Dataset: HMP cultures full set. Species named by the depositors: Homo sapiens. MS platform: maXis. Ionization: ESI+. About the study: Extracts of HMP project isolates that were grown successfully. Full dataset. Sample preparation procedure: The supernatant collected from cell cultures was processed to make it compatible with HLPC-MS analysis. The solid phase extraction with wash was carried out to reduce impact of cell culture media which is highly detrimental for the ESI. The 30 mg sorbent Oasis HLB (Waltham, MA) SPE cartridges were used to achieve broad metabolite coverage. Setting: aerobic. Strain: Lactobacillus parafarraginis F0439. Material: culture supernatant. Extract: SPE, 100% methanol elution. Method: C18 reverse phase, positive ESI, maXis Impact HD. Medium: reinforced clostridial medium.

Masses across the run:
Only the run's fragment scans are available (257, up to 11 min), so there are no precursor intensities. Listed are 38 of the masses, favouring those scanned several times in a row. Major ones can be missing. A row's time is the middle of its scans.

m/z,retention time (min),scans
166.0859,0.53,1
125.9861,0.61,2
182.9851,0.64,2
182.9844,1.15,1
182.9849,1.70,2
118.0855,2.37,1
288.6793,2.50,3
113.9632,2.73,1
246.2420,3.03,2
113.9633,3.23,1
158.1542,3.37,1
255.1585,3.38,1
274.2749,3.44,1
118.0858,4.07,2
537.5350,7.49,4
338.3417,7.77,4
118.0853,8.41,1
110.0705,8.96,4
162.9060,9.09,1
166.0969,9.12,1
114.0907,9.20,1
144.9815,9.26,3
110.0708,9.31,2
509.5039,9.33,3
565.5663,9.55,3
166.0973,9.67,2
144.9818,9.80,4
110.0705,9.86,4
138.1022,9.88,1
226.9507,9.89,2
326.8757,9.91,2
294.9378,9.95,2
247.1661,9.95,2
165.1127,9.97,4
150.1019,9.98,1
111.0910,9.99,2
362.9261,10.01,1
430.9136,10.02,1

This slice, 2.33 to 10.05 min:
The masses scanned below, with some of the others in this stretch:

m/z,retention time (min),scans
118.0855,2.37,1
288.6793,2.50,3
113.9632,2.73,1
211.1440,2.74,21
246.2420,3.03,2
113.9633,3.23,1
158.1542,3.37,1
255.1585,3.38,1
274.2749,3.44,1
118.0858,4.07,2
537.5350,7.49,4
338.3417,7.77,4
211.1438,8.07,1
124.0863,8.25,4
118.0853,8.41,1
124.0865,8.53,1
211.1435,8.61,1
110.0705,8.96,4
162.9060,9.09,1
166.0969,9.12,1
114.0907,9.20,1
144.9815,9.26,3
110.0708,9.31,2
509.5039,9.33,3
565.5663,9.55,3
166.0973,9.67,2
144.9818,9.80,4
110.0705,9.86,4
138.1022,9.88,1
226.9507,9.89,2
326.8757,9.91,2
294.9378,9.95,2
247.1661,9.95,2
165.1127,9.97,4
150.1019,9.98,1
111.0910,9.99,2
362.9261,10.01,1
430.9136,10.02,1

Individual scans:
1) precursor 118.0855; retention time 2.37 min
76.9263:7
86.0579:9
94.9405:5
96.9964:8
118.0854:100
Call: Best ion formula, uncertain: C5H12NO2+. A better scan would help confirm this.

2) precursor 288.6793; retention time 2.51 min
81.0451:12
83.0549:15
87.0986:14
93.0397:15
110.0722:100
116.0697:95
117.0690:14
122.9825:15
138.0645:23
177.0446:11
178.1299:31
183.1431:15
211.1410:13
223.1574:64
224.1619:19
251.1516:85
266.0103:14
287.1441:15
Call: By mass alone: 81.0451 C4H5N2+. No confident formula. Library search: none.

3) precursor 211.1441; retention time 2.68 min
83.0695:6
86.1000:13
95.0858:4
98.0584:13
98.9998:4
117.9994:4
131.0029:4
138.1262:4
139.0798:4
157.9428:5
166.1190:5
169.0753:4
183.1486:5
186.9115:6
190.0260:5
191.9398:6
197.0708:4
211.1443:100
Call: Likely formula C11H18N2O2 ([M+H]+, ion C11H19N2O2+).

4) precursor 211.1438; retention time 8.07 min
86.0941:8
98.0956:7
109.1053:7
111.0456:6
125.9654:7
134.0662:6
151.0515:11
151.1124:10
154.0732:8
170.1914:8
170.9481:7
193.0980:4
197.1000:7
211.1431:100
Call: Likely formula C11H18N2O2 ([M+H]+, ion C11H19N2O2+).

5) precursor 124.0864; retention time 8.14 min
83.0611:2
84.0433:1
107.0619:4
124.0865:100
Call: Composition C6H10N3+; not identified further. A better scan would help confirm this.

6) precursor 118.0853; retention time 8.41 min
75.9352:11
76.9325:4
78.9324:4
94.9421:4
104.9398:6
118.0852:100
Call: Best ion formula, uncertain: C5H12NO2+. A better scan would help confirm this.

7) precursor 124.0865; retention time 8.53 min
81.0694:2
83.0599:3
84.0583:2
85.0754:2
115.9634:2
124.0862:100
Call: Composition C6H10N3+; not identified further.

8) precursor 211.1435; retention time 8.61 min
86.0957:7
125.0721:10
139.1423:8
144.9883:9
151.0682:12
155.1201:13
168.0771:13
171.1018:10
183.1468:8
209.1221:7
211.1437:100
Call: Best ion formula, uncertain: C11H19N2O2+.

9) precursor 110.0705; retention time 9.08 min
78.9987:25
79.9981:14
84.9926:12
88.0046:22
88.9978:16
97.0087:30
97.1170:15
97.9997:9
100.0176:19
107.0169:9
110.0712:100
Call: Composition C5H8N3+; not identified further. A better scan would help confirm this.

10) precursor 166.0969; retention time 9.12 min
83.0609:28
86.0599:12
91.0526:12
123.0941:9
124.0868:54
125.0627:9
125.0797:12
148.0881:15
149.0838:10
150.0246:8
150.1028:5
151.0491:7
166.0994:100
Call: Precursor loses C2H2O to 124.0868. Ranked ion formulas (unconfirmed): C8H12N3O+ 0.70. The first would be C8H11N3O as [M+H]+. Under C8H12N3O+: peaks explained: 124.0868 C6H10N3+, 86.0599 C4H8NO+, 83.0609 C4H7N2+. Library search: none.

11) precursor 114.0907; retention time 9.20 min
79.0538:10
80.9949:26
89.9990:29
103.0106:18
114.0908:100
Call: Composition C6H12NO+; not identified further. A better scan would help confirm this.

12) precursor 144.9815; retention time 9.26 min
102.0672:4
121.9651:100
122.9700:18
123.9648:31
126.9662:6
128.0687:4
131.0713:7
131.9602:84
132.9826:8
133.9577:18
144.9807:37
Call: Likely inorganic or metal-containing ion. Confidence 0.80.

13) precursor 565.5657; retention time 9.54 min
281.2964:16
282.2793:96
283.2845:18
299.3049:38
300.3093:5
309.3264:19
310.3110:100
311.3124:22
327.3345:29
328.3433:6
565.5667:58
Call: Likely N-[2-(hexadecanoylamino)ethyl]octadecanamide, CCCCCCCCCCCCCCCCCC(=O)NCCNC(=O)CCCCCCCCCCCCCCC or a close isomer (C36H72N2O2, [M+H]+). Confidence 0.73.
Fragment ions:
565.5667 = precursor
327.3345 = C20H43N2O+
310.3110 = C20H40NO+
309.3264 = C20H41N2+
299.3049 = C18H39N2O+
282.2793 = C18H36NO+
281.2964 = C18H37N2+

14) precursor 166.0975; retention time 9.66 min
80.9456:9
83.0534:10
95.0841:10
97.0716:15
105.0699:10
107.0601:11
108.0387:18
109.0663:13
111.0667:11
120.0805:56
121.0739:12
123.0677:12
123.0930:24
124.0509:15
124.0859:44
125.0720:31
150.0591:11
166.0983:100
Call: Best ion formula, uncertain: C8H12N3O+.

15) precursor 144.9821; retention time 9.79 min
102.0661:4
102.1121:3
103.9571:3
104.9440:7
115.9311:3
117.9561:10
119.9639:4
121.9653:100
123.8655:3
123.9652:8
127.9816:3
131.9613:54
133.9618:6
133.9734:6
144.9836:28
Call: Likely inorganic or metal-containing ion. Confidence 0.80.

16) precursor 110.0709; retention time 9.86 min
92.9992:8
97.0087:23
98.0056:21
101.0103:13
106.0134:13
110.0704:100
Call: Best ion formula, uncertain: C5H8N3+. A better scan would help confirm this.

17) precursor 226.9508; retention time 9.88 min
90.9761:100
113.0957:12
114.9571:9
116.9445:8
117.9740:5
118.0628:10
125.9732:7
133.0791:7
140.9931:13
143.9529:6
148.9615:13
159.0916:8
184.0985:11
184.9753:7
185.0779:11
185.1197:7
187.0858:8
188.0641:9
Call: Likely salt cluster ion. A better scan would help confirm this. Confidence 0.95.

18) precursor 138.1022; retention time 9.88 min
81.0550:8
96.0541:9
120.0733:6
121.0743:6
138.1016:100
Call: Likely formula C7H11N3 ([M+H]+, ion C7H12N3+).

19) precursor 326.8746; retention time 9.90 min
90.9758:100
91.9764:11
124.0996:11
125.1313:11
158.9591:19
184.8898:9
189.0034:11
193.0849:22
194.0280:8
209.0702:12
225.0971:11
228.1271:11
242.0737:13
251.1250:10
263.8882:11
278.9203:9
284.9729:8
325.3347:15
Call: Probably not a sample metabolite as such: salt cluster ion, C2H4O4Cl2F3Na3K+. A better scan would help confirm this. Confidence 0.95.

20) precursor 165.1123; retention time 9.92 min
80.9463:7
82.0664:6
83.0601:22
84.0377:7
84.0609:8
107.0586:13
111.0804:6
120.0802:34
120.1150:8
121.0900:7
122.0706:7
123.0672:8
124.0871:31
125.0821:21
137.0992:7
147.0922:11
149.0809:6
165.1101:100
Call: Possibly a dimer of the ion at 83.0601. Ranked ion formulas (unconfirmed): C8H13N4+ 0.66. Under C8H13N4+: assigned ions: 149.0809 C7H9N4+, 125.0821 C5H9N4+, 124.0871 C6H10N3+, 123.0672 C5H7N4+, 122.0706 C6H8N3+, 83.0601 C4H7N2+. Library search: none.

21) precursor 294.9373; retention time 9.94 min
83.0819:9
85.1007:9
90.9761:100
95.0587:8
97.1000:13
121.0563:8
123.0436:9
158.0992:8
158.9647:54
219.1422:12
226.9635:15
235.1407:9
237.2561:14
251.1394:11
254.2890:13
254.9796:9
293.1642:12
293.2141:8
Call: By mass alone: 85.1007 C6H13+. No confident formula. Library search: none.

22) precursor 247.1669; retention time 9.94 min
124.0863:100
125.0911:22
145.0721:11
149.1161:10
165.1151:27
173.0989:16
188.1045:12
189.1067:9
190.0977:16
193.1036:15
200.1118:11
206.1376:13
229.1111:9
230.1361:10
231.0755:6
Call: Composition C12H19N6+; not identified further. A better scan would help confirm this.

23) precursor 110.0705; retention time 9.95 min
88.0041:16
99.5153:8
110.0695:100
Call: Composition C5H8N3+; not identified further. A better scan would help confirm this.

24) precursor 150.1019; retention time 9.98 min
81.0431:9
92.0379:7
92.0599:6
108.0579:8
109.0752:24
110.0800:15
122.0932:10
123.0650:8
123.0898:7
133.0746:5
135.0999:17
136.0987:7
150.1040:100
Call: Precursor loses NH3 to 133.0746, HCN to 123.0898. No confident formula. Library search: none.

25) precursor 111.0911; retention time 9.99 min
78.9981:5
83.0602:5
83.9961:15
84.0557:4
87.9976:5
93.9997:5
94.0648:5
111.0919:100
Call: Best ion formula, uncertain: C6H11N2+.

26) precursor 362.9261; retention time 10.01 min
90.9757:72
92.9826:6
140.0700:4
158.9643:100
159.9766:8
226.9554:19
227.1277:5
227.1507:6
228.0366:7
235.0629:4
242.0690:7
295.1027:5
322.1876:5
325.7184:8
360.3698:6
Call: Likely salt cluster ion. Confidence 0.97.

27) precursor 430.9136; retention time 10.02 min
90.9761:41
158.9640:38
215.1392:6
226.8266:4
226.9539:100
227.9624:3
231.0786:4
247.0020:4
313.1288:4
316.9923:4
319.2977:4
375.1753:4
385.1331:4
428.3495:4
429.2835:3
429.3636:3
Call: Likely salt cluster ion. Confidence 0.80.

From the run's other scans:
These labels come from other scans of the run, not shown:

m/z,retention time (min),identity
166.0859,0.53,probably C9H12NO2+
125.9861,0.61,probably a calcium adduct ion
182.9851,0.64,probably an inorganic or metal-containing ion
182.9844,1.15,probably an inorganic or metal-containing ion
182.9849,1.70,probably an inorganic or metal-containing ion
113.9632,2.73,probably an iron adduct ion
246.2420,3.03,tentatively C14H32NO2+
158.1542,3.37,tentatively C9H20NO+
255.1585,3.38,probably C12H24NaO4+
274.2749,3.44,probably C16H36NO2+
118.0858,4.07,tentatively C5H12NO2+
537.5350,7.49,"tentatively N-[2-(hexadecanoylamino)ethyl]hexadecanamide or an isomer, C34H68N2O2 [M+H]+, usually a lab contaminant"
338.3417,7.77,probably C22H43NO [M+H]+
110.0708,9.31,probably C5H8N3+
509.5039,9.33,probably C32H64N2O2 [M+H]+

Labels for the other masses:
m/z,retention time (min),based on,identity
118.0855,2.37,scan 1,tentatively C5H12NO2+
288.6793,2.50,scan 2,unassigned
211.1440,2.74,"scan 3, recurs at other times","probably C11H18N2O2 [M+H]+ (perhaps background, or a peak's tail)"
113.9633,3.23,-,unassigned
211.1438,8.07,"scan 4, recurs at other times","probably C11H18N2O2 [M+H]+ (perhaps background, or a peak's tail)"
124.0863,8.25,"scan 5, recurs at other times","probably C6H10N3+ (perhaps background, or a peak's tail)"
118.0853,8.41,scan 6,tentatively C5H12NO2+
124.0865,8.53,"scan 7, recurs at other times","probably C6H10N3+ (perhaps background, or a peak's tail)"
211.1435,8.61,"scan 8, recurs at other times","tentatively C11H19N2O2+ (perhaps background, or a peak's tail)"
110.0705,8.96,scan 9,probably C5H8N3+
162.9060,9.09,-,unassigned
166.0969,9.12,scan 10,unassigned
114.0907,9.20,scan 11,probably C6H12NO+
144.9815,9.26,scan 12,probably an inorganic or metal-containing ion
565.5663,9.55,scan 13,"likely N-[2-(hexadecanoylamino)ethyl]octadecanamide or an isomer, C36H72N2O2 [M+H]+, usually a lab contaminant"
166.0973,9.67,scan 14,tentatively C8H12N3O+
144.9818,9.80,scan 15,probably an inorganic or metal-containing ion
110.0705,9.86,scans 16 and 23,tentatively C5H8N3+
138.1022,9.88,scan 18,probably C7H11N3 [M+H]+
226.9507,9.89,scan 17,probably a salt cluster ion
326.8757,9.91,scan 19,probably a salt cluster ion
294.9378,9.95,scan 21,unassigned
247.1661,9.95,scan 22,probably C12H19N6+
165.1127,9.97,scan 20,unassigned
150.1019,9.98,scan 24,unassigned
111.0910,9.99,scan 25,tentatively C6H11N2+
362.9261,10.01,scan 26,probably a salt cluster ion
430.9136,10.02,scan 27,probably a salt cluster ion